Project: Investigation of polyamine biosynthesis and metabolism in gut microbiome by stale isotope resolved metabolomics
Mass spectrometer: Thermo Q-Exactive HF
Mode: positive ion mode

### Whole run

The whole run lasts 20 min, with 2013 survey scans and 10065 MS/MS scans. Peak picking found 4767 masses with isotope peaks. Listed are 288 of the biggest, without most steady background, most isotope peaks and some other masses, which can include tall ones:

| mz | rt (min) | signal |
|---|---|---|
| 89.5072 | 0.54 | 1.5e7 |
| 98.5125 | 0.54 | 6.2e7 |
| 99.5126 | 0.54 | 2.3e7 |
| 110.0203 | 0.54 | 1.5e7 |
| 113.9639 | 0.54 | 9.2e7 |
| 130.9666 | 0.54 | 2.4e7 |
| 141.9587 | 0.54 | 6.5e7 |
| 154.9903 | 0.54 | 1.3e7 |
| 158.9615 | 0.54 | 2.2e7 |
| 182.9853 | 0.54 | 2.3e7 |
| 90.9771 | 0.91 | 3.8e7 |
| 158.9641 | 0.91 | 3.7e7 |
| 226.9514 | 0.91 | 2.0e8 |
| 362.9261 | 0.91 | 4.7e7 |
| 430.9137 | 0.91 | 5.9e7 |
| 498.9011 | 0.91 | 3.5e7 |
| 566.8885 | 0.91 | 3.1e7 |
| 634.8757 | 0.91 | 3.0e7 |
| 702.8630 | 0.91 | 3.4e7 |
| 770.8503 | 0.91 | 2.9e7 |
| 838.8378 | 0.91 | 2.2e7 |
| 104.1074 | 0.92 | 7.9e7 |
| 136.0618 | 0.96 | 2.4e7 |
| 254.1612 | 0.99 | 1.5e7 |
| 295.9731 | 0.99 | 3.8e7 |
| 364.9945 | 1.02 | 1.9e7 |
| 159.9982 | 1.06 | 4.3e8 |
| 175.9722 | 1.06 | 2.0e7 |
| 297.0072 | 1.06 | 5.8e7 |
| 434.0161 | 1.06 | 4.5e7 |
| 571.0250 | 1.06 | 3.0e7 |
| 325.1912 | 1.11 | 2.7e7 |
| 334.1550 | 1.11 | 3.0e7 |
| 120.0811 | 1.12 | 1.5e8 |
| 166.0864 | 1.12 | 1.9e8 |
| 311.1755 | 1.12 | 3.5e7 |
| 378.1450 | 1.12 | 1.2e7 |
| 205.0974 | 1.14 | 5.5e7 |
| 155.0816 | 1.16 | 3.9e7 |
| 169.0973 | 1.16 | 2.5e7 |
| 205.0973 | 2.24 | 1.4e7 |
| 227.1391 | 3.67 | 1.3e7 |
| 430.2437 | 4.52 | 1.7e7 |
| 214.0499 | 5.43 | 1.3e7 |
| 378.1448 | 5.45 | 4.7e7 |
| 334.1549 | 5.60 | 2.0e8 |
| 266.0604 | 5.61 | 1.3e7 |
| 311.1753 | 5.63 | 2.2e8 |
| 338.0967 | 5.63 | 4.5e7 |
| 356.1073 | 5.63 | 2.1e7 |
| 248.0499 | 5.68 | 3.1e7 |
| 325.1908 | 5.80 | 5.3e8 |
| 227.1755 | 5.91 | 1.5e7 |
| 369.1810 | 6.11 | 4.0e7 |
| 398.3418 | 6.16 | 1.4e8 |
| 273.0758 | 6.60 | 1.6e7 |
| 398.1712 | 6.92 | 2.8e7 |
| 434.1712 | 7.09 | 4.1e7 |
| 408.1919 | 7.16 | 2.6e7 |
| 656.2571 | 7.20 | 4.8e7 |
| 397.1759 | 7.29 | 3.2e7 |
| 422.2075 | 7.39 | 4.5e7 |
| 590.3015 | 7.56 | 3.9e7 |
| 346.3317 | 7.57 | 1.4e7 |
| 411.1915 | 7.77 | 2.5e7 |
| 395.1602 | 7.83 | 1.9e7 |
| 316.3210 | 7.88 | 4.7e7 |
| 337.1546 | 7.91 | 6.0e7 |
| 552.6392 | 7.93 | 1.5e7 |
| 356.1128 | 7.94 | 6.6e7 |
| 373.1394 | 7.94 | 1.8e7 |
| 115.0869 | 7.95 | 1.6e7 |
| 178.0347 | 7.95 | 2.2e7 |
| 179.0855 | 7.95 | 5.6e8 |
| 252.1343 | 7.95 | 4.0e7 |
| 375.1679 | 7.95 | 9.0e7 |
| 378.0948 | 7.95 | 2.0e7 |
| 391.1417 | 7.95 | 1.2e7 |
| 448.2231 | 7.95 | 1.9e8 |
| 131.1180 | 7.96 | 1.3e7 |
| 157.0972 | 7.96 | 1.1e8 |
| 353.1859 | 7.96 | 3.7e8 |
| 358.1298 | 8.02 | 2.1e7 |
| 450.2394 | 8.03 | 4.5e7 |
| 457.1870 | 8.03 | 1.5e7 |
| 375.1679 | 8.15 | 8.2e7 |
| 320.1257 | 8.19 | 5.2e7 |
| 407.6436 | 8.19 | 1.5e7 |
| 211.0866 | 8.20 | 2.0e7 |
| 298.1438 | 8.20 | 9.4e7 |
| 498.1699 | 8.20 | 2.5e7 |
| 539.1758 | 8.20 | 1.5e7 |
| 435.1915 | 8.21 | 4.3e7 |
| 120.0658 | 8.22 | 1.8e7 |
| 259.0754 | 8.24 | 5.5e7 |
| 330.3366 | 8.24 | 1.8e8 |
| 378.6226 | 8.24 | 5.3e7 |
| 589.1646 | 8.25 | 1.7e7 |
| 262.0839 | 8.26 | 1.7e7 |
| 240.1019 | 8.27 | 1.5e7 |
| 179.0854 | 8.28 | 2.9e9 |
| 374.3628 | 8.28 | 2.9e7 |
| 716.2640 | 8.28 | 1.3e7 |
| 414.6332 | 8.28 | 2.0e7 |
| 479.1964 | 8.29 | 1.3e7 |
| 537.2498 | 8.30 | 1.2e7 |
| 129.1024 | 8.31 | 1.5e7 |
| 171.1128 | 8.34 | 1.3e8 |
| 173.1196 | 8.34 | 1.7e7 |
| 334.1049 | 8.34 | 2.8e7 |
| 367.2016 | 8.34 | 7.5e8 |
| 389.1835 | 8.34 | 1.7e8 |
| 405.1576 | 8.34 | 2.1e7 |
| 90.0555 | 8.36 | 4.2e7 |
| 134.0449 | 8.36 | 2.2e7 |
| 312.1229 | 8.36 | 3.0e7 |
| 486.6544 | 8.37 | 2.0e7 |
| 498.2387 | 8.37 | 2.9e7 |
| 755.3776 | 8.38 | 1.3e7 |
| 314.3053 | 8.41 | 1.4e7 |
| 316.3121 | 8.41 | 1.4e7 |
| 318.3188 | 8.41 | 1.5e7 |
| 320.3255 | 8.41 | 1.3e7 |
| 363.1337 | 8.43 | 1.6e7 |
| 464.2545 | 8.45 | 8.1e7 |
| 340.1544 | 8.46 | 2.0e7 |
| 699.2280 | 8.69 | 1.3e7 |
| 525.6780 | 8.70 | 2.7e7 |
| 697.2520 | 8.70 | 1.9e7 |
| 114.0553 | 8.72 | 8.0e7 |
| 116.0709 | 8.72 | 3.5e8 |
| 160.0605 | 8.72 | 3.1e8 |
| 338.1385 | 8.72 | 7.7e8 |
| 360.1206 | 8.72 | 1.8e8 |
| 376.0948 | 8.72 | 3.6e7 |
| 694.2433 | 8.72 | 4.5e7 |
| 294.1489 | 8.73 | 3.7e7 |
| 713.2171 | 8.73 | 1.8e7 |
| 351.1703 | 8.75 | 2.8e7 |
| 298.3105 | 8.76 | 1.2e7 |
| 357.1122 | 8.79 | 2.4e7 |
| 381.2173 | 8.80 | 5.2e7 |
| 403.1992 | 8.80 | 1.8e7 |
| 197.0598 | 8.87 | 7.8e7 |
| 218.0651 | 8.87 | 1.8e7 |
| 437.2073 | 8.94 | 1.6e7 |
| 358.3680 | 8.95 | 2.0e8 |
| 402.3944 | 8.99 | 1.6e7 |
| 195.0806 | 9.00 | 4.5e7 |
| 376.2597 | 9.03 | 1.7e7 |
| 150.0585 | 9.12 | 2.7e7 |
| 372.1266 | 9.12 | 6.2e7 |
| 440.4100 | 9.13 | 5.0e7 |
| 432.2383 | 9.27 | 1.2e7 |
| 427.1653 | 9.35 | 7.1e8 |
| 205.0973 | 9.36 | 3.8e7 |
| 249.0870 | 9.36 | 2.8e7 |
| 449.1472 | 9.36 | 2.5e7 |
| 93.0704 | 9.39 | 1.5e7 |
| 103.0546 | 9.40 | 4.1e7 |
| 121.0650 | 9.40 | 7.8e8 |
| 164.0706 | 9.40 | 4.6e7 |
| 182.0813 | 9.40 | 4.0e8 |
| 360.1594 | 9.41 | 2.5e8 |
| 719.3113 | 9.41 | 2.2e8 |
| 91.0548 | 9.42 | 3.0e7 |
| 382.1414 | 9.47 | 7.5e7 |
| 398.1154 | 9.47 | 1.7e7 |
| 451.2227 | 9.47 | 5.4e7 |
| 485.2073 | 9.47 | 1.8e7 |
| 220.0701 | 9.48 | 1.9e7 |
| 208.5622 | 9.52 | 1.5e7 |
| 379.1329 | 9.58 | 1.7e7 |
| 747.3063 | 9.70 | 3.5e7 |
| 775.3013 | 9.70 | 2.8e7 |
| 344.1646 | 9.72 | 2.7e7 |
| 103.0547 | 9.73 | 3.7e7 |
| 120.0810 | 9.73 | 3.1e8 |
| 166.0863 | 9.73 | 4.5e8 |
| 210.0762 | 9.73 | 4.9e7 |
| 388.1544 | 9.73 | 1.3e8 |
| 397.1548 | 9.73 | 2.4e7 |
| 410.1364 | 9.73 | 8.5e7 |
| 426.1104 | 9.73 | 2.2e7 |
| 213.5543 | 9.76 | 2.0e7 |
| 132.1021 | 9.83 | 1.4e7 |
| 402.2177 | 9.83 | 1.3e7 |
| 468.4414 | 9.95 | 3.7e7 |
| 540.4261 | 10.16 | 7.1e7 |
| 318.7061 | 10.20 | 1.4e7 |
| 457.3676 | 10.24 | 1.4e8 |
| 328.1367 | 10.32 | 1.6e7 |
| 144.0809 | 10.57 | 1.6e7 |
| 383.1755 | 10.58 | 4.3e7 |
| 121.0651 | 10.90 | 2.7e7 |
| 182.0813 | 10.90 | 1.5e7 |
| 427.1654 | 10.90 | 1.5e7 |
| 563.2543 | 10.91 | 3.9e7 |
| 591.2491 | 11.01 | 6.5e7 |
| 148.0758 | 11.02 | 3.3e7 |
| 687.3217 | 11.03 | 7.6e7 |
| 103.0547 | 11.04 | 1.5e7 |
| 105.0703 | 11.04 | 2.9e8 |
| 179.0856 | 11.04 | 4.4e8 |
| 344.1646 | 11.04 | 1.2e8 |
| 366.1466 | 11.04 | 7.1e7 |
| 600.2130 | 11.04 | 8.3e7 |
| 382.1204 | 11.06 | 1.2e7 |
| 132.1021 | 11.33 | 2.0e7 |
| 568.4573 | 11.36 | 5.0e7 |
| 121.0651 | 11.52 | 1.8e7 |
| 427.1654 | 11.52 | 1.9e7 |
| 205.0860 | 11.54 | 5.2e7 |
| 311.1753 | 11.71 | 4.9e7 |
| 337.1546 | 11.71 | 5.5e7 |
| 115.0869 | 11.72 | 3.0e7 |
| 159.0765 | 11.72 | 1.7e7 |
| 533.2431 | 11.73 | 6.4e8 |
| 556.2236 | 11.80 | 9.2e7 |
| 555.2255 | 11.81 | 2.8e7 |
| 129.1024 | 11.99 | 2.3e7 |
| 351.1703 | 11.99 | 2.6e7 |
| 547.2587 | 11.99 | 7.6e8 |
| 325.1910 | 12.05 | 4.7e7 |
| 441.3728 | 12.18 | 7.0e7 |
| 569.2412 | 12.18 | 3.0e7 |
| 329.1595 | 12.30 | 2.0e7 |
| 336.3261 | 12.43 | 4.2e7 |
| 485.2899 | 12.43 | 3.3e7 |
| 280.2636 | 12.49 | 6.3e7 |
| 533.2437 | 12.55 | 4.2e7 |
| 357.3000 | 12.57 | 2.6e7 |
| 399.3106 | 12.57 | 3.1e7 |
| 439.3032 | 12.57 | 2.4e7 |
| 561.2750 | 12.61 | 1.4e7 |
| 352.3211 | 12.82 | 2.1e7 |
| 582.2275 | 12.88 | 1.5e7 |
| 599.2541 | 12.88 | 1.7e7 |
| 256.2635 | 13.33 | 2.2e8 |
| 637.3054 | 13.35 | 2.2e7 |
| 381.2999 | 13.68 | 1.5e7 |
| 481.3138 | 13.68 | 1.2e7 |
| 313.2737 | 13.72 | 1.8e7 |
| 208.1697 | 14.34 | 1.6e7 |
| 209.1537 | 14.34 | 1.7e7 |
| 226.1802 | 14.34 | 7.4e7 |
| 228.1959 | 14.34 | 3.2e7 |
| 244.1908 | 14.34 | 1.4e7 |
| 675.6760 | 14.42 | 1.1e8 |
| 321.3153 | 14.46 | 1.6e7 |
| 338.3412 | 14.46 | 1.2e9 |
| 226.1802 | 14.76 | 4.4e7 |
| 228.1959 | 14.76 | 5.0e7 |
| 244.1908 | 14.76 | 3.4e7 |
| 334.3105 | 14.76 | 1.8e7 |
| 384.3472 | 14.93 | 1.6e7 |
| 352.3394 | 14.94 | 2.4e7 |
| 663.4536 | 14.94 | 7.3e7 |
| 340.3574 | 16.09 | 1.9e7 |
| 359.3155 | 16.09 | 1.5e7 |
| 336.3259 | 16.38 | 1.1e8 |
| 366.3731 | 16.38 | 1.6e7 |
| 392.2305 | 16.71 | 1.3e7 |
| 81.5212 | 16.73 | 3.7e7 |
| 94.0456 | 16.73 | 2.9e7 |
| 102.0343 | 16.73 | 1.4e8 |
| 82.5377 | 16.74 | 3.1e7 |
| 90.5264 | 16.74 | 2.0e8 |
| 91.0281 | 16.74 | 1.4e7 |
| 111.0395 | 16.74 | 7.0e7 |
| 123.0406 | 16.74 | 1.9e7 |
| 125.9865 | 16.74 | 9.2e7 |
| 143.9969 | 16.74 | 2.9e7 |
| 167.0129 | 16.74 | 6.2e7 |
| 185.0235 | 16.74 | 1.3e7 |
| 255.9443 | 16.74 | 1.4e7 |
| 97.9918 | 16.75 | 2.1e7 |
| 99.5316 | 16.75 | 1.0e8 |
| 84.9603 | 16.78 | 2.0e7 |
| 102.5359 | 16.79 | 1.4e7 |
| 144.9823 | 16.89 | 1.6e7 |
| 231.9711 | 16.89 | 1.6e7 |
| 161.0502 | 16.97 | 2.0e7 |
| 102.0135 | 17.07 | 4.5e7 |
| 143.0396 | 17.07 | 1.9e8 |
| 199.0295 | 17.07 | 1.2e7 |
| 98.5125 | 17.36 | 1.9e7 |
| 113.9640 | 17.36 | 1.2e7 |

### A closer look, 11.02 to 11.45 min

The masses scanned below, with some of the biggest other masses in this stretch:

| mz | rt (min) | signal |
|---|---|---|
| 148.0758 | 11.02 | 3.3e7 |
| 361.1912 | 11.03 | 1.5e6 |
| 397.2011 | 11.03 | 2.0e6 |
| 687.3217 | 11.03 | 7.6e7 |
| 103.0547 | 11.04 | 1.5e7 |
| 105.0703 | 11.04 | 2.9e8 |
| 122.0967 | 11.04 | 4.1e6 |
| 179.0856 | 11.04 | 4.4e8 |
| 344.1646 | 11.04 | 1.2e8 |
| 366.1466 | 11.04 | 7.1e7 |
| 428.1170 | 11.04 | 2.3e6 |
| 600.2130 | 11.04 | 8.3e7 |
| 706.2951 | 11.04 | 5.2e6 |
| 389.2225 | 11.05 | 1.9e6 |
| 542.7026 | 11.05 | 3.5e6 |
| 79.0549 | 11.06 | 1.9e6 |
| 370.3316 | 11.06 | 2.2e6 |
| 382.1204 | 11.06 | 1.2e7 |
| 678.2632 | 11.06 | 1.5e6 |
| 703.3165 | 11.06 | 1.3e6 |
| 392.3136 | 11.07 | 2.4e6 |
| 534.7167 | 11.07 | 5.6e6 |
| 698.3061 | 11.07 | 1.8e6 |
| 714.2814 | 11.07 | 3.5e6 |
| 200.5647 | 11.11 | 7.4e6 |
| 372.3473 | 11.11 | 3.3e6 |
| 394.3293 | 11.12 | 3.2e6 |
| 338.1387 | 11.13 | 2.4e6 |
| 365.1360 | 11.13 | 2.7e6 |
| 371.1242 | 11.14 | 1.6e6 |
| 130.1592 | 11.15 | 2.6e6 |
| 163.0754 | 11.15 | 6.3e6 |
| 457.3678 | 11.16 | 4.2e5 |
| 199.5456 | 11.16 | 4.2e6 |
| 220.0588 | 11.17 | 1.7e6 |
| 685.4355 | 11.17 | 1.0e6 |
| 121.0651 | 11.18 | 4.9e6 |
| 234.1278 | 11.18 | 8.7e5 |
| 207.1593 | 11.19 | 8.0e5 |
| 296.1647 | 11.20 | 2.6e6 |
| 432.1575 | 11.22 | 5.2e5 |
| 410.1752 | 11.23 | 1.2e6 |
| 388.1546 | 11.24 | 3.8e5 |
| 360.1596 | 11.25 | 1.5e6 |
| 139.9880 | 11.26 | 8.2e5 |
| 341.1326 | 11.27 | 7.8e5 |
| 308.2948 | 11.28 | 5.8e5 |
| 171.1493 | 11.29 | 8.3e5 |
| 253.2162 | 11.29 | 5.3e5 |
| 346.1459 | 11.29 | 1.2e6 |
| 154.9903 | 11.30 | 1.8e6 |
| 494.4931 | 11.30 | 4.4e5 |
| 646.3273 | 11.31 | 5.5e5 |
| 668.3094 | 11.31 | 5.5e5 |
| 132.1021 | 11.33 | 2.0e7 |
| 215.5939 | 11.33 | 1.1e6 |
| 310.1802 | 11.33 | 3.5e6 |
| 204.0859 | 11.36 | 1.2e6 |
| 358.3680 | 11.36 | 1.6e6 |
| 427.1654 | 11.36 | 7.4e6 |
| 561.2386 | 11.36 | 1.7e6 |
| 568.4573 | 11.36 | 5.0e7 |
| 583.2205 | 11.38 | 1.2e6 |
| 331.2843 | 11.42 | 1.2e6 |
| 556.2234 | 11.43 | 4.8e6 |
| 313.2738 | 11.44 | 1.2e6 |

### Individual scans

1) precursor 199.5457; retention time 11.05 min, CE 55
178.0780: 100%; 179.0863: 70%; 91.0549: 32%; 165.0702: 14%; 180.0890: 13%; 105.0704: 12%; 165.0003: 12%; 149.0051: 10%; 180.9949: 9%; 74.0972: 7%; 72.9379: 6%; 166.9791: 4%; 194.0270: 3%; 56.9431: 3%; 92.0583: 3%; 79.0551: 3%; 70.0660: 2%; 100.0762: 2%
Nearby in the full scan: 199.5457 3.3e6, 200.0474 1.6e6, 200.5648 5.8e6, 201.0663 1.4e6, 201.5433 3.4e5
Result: Unknown.

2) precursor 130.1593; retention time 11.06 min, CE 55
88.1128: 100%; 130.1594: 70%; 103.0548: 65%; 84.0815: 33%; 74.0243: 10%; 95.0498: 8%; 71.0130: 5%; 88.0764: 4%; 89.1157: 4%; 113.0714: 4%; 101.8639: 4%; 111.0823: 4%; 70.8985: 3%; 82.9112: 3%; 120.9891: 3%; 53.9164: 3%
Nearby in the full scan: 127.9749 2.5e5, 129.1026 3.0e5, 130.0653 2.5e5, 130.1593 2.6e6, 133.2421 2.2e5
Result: The ion is C8H20N+.

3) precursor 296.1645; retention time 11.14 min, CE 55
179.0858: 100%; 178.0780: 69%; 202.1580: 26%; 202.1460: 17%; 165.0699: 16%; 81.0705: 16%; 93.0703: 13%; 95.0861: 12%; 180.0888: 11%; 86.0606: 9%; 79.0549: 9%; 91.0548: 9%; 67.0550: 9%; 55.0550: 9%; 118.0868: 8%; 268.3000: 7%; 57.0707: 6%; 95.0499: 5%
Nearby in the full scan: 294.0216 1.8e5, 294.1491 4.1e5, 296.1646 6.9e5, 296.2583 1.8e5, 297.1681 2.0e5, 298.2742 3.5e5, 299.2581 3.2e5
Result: The ion is C19H22NO2+. Estimated probability 0.98.
Annotated peaks:
  55.0550 C4H7+
  57.0707 C4H9+
  67.0550 C5H7+
  79.0549 C6H7+
  81.0705 C6H9+
  86.0606 C4H8NO+
  91.0548 C7H7+
  93.0703 C7H9+
  95.0499 C6H7O+
  95.0861 C7H11+
  118.0868 C5H12NO2+ (C14H10 lost)
  165.0699 C13H9+ (C6H13NO2 lost)
  178.0780 C14H10+•
  179.0858 C14H11+ (C5H11NO2 lost)

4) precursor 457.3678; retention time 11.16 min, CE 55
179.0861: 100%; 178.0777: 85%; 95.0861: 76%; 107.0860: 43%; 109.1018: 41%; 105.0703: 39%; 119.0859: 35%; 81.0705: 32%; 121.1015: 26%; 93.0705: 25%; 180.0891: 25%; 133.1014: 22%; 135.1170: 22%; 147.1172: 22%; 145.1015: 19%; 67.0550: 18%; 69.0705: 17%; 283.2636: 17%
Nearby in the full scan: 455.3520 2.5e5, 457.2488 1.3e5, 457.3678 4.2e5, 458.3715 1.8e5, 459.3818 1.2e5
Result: Small ions: 147.1172 C11H15+, 145.1015 C11H13+, 135.1170 C10H15+, 133.1014 C10H13+, 121.1015 C9H13+, 119.0859 C9H11+, 109.1018 C8H13+, 107.0860 C8H11+, 105.0703 C8H9+, 95.0861 C7H11+, 93.0705 C7H9+, 81.0705 C6H9+, 69.0705 C5H9+, 67.0550 C5H7+.

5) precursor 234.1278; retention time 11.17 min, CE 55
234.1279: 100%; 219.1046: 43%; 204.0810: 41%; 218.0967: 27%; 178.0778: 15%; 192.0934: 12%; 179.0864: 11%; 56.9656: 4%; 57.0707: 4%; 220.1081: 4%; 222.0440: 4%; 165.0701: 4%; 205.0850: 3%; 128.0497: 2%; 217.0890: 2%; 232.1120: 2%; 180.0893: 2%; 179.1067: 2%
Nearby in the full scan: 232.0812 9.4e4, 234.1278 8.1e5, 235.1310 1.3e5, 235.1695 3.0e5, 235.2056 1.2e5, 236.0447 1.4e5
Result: The ion is C17H16N+. Estimated probability 0.99.
Annotated peaks:
  57.0707 C4H9+ (C13H7N lost)
  128.0497 C9H6N+ (C8H10 lost)
  165.0701 C13H9+ (C4H7N lost)
  178.0778 C14H10+•
  179.0864 C14H11+ (C3H5N lost)
  192.0934 C15H12+•
  204.0810 C15H10N+ (C2H6 lost)
  218.0967 C16H12N+ (CH4 lost)
  219.1046 C16H13N+•
  234.1279 C17H16N+ precursor

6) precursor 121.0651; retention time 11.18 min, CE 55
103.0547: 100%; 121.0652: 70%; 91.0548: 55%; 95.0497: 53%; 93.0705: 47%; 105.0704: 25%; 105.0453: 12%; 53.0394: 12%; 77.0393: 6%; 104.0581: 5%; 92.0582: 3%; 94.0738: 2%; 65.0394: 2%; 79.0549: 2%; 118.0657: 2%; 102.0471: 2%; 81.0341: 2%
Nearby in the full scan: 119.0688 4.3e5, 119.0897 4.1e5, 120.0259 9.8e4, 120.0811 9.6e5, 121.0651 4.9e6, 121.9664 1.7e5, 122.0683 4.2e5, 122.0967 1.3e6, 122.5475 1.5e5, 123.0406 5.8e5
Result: The ion is C8H9O+. May be an in-source fragment. Estimated probability 1.00.
Annotated peaks:
  53.0394 C4H5+ (C4H4O lost)
  77.0393 C6H5+ (C2H4O lost)
  91.0548 C7H7+ (CH2O lost)
  93.0705 C7H9+ (CO lost)
  95.0497 C6H7O+ (C2H2 lost)
  103.0547 C8H7+ (H2O lost)
  121.0652 C8H9O+ precursor

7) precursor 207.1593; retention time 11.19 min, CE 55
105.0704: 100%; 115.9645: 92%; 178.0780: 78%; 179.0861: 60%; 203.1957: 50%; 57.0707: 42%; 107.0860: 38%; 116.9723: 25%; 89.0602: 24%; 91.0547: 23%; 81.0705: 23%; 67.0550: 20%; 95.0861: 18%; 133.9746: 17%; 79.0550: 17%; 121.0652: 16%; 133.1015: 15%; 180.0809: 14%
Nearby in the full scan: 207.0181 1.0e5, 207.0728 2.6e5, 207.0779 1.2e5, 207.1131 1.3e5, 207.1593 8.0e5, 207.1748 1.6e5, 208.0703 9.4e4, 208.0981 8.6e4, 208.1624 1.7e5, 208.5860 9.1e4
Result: Best ion formula, uncertain: C10H23O4+.

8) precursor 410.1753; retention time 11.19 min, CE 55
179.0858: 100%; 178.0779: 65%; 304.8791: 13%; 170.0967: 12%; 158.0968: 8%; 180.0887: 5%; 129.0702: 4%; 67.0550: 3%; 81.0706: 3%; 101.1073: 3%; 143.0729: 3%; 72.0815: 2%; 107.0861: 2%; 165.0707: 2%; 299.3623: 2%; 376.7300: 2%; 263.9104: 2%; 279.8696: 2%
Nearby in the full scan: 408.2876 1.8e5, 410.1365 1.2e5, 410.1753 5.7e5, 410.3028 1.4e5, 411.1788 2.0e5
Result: Formula candidates: C27H24NO3+ 0.81. The first would be C27H23NO3 as [M+H]+. Assuming C27H24NO3+: peaks explained: 179.0858 C14H11+, 170.0967 C12H12N+, 158.0968 C11H12N+.

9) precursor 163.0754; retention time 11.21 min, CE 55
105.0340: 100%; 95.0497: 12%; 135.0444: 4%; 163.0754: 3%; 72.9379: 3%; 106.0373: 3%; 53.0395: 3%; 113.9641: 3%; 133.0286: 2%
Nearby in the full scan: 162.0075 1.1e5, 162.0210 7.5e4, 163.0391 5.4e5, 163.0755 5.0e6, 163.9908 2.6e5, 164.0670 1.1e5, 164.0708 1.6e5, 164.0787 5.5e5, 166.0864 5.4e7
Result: The ion is C10H11O2+. Estimated probability 1.00.
Annotated peaks:
  95.0497 C6H7O+ (C4H4O lost)
  105.0340 C7H5O+ (C3H6O lost)
  163.0754 C10H11O2+ precursor

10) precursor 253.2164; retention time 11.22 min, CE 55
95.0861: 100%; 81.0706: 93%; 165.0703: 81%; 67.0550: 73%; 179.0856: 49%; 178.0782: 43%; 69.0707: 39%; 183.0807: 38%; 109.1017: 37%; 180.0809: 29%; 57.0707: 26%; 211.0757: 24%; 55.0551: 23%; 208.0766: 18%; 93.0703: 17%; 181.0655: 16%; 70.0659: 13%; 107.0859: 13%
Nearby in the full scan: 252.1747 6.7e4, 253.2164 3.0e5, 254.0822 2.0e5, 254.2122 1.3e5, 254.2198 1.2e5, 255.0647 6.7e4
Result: Small ions: 109.1017 C8H13+, 107.0859 C8H11+, 95.0861 C7H11+, 93.0703 C7H9+, 81.0706 C6H9+, 67.0550 C5H7+.

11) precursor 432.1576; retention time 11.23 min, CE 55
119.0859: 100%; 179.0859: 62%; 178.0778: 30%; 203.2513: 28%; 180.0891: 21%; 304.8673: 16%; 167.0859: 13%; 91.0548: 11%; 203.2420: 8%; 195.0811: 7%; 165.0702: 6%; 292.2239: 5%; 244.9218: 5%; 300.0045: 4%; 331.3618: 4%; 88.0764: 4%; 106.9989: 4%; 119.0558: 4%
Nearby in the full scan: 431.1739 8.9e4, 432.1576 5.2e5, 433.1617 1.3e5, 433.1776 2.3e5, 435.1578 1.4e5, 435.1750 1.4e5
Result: Small ions: 119.0859 C9H11+, 91.0548 C7H7+.

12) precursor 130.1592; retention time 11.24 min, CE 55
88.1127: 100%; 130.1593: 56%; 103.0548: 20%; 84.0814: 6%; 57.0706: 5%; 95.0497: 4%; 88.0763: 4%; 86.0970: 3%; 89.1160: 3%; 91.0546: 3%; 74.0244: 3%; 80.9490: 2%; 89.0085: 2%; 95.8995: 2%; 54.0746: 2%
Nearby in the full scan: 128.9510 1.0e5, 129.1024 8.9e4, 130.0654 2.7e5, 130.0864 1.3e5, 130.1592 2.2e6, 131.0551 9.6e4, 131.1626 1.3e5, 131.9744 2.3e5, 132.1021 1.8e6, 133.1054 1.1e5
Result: The ion is C8H20N+. Estimated probability 0.98. Likely class: Organonitrogen compounds.
Annotated peaks:
  57.0706 C4H9+ (C4H11N lost)
  88.1127 C5H14N+ (C3H6 lost)
  130.1593 C8H20N+ precursor

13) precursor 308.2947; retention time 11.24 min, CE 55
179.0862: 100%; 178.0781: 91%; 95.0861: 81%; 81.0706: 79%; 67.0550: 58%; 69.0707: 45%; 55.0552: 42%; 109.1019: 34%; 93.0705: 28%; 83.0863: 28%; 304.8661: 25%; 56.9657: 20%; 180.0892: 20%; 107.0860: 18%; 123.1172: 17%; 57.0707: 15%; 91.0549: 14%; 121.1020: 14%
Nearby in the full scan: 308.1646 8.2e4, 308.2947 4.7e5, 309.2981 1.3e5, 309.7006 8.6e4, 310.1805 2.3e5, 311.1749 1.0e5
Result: The ion is C20H38NO+. Estimated probability 0.98.
Annotated peaks:
  55.0552 C4H7+
  57.0707 C4H9+
  67.0550 C5H7+
  69.0707 C5H9+
  81.0706 C6H9+
  83.0863 C6H11+
  91.0549 C7H7+
  93.0705 C7H9+
  95.0861 C7H11+
  107.0860 C8H11+
  109.1019 C8H13+ (C12H25NO lost)
  121.1020 C9H13+ (C11H25NO lost)
  123.1172 C9H15+ (C11H23NO lost)

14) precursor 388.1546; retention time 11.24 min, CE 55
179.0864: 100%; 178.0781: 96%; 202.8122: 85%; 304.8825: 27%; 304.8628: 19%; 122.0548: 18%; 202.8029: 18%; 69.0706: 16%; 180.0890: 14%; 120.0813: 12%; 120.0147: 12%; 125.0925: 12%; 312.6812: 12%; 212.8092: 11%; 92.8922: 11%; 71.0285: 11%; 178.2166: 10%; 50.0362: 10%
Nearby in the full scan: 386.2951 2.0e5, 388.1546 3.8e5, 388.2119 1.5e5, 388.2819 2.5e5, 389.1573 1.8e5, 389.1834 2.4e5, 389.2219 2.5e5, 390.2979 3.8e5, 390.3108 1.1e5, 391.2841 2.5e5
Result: Best ion formula, uncertain: C24H22NO4+. Much of the strong signal is not assigned to this ion. The spectrum may be mixed.

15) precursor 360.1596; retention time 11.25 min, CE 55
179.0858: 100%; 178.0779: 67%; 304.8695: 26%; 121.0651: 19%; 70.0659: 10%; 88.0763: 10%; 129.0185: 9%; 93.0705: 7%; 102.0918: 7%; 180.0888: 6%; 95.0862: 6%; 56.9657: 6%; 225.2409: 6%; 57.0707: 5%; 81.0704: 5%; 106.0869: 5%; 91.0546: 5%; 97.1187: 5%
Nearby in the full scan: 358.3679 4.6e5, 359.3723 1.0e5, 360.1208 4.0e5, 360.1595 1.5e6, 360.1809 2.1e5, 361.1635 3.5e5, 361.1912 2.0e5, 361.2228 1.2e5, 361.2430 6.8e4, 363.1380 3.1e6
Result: Likely formula C23H21NO3 ([M+H]+, ion C23H22NO3+). Estimated probability 0.94. Likely class: Fluorenes.
Candidates for C23H21NO3 [M+H]+, with the chance of each:
  9H-fluoren-9-ylmethyl N-[2-(4-hydroxyphenyl)ethyl]carbamate, O=C(NCCc1ccc(O)cc1)OCC1c2ccccc2-c2ccccc21 (in silico): 9%
  O=C(NC(CO)c1ccccc1)OCC1c2ccccc2-c2ccccc21: 5%
  CC(NC(=O)OCC1c2ccccc2-c2ccccc21)c1ccc(O)cc1: 4%
  none of these: 82%
Annotated peaks:
  57.0707 C4H9+
  70.0659 C4H8N+
  81.0704 C6H9+
  88.0763 C4H10NO+
  91.0546 C7H7+
  93.0705 C7H9+
  95.0862 C7H11+
  102.0918 C5H12NO+
  106.0869 C4H12NO2+
  121.0651 C8H9O+
  178.0779 C14H10+•
  179.0858 C14H11+ (C9H11NO3 lost)

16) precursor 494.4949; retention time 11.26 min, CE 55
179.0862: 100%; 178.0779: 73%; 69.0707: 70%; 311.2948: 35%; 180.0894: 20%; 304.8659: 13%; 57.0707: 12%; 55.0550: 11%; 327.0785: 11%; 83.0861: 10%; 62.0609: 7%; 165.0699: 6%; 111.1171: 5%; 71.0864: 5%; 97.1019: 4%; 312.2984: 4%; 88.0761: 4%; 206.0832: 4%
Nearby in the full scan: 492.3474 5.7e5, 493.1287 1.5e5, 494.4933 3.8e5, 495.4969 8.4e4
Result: Small ions: 83.0861 C6H11+, 69.0707 C5H9+. Formula candidates: C32H64NO2+ 0.48.

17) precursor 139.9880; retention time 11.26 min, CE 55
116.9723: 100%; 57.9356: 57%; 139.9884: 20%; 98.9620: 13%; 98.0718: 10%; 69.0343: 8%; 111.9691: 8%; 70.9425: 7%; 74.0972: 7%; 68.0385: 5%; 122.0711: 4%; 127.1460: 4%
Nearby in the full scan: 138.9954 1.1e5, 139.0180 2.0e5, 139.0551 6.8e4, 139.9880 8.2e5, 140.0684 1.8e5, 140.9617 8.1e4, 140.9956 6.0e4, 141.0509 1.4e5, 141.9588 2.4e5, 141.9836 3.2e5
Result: Reads as inorganic or metal-containing ion. Estimated probability 0.80.

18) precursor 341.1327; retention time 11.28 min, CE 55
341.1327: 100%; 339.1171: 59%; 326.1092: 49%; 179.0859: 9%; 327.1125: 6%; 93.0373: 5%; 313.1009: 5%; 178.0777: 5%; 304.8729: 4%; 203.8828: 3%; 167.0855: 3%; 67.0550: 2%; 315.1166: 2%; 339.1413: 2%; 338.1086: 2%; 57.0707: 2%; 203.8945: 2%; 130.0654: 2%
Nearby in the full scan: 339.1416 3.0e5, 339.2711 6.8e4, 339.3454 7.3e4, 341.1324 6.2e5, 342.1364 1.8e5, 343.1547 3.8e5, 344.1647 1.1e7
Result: Formula candidates: C19H21N2O2S+ 0.15.

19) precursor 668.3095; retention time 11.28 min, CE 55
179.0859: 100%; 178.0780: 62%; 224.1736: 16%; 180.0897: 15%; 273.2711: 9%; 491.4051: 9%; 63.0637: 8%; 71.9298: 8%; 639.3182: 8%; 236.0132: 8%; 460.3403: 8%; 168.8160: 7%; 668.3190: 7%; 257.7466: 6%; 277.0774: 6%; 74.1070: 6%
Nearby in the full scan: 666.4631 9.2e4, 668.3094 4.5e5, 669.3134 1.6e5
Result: Unknown.

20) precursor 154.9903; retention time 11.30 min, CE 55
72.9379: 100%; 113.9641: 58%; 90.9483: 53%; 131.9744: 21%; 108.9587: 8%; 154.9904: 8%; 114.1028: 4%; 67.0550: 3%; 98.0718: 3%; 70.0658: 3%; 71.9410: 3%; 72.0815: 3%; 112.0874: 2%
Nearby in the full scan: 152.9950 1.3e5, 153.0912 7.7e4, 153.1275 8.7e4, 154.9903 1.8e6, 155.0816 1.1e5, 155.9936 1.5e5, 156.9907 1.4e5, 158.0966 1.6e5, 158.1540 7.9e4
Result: Reads as inorganic or metal-containing ion. Estimated probability 0.80.

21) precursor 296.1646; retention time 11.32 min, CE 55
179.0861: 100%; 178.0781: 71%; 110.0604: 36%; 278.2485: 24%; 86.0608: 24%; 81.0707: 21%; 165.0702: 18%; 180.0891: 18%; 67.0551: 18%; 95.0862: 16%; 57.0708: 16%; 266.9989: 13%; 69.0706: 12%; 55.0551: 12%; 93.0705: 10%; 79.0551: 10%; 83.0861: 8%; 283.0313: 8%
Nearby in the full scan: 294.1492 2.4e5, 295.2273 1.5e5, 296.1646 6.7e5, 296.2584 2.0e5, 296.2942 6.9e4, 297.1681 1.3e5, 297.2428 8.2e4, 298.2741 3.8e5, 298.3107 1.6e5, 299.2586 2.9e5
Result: Likely formula C19H21NO2 ([M+H]+, ion C19H22NO2+). Estimated probability 0.83.
Annotated peaks:
  55.0551 C4H7+
  57.0708 C4H9+
  67.0551 C5H7+
  69.0706 C5H9+
  79.0551 C6H7+
  81.0707 C6H9+
  83.0861 C6H11+
  86.0608 C4H8NO+
  93.0705 C7H9+
  95.0862 C7H11+
  110.0604 C6H8NO+ (C13H14O lost)
  165.0702 C13H9+ (C6H13NO2 lost)
  178.0781 C14H10+•
  179.0861 C14H11+ (C5H11NO2 lost)

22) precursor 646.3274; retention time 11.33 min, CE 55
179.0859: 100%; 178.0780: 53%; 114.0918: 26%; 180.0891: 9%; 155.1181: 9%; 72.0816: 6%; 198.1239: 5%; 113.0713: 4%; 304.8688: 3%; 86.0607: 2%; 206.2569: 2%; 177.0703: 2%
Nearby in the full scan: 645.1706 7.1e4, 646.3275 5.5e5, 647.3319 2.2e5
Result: Best ion formula, uncertain: C40H44N3O5+. Estimated probability 0.51.
Annotated peaks:
  72.0816 C4H10N+
  113.0713 C5H9N2O+
  114.0918 C6H12NO+
  155.1181 C8H15N2O+
  178.0780 C14H10+•
  179.0859 C14H11+
  198.1239 C9H16N3O2+

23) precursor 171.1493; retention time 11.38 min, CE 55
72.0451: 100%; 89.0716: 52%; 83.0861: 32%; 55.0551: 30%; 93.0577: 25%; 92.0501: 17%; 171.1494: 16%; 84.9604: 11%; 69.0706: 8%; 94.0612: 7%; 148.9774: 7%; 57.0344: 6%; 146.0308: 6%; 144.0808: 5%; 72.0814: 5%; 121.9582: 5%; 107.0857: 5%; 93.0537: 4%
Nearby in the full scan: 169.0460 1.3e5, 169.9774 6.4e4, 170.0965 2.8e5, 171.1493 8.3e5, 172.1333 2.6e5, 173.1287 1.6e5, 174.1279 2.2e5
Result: Likely formula C9H18N2O ([M+H]+, ion C9H19N2O+). Estimated probability 0.93.
Candidates for C9H18N2O [M+H]+, with the chance of each:
  3-Cyclohexyl-1,1-dimethylurea, CN(C)C(=O)NC1CCCCC1: 25%
  none of these: 75%
Annotated peaks:
  55.0551 C4H7+ (C5H12N2O lost)
  57.0344 C3H5O+ (C6H14N2 lost)
  69.0706 C5H9+ (C4H10N2O lost)
  72.0451 C3H6NO+ (C6H13N lost)
  72.0814 C4H10N+ (C5H9NO lost)
  83.0861 C6H11+ (C3H8N2O lost)
  89.0716 C3H9N2O+ (C6H10 lost)
  92.0501 C6H6N+
  93.0577 C6H7N+•
  107.0857 C8H11+
  171.1494 C9H19N2O+ precursor

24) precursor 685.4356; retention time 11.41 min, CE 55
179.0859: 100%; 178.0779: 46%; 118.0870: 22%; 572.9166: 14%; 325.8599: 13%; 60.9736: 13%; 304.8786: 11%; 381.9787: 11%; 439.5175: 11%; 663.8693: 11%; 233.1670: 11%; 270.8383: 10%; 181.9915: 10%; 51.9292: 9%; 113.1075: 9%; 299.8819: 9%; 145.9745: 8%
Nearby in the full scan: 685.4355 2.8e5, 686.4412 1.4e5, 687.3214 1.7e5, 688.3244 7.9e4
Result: Likely formula C42H63O4P ([M+Na]+, ion C42H63NaO4P+). Estimated probability 0.91. Likely class: Organic phosphoric acids and derivatives. Another ion of the same compound would help confirm this.
Annotated peaks:
  178.0779 C14H10+•
  179.0859 C14H11+

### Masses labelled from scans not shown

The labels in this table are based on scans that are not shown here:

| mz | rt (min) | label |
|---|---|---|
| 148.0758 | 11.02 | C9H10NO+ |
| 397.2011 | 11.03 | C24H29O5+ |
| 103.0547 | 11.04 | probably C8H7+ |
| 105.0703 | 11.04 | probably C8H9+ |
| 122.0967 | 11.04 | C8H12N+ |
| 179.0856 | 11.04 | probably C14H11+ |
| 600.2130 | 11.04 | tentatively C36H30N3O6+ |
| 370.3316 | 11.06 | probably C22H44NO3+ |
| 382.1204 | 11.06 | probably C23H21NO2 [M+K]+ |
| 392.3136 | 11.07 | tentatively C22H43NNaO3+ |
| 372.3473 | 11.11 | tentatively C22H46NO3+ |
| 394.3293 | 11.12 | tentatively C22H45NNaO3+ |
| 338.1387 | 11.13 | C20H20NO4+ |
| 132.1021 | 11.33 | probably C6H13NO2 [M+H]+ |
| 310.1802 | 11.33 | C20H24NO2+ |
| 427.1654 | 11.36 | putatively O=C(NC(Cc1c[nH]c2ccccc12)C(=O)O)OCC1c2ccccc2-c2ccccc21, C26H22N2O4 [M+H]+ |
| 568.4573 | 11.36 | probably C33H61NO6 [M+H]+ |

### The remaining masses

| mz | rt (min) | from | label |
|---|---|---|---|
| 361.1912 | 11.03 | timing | probably [M+NH4]+ of the molecule that gives 382.1204 (C23H21NO2) |
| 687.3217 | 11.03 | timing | probably [2M+H]+ of the molecule that gives 382.1204 (C23H21NO2) |
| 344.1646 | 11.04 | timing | probably [M+H]+ of the molecule that gives 382.1204 (C23H21NO2) |
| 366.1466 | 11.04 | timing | probably [M+Na]+ of the molecule that gives 382.1204 (C23H21NO2) |
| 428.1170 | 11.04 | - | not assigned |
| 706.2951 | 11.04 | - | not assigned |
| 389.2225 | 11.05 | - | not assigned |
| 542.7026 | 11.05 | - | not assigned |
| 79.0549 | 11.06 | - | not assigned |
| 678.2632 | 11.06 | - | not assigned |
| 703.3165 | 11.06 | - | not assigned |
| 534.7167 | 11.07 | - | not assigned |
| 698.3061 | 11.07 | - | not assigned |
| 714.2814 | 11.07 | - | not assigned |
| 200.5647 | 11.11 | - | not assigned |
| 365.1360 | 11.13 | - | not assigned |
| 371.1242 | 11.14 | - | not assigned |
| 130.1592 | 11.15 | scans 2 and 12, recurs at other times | probably C8H20N+ (perhaps background, or a peak's tail) |
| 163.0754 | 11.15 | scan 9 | C10H11O2+ |
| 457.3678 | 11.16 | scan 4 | not assigned |
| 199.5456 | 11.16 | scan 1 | not assigned |
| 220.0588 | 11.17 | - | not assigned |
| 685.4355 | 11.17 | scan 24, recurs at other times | probably C42H63O4P [M+Na]+ (perhaps background, or a peak's tail) |
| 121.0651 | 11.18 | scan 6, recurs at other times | C8H9O+ (perhaps background, or a peak's tail) |
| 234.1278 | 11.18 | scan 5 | C17H16N+ |
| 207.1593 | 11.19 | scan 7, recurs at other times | tentatively C10H23O4+ (perhaps background, or a peak's tail) |
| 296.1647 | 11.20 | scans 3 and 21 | probably C19H21NO2 [M+H]+ |
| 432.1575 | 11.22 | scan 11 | not assigned |
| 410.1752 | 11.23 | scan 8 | not assigned |
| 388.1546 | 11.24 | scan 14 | tentatively C24H22NO4+ (the spectrum may be mixed) |
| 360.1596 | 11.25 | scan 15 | probably C23H21NO3 [M+H]+ |
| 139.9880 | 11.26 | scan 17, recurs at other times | probably an inorganic or metal-containing ion (perhaps background, or a peak's tail) |
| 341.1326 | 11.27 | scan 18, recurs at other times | not assigned (perhaps background, or a peak's tail) |
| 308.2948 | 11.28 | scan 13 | C20H38NO+ |
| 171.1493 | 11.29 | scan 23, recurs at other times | probably C9H18N2O [M+H]+ (perhaps background, or a peak's tail) |
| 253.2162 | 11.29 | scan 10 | not assigned |
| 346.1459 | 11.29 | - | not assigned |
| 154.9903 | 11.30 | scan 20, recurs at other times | probably an inorganic or metal-containing ion (perhaps background, or a peak's tail) |
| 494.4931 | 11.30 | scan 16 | not assigned |
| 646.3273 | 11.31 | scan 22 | tentatively C40H44N3O5+ |
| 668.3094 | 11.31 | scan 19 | not assigned |
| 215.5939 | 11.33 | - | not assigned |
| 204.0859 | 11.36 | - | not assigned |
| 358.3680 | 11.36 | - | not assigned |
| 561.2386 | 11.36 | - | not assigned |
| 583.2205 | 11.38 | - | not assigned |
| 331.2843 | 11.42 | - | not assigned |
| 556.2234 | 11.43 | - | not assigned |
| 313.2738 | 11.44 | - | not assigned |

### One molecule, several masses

- At 11.06 min, 5 masses probably come from one molecule, C23H21NO2: 382.1204 [M+K]+, 344.1646 [M+H]+, 366.1466 [M+Na]+, 361.1912 [M+NH4]+ and 687.3217 [2M+H]+.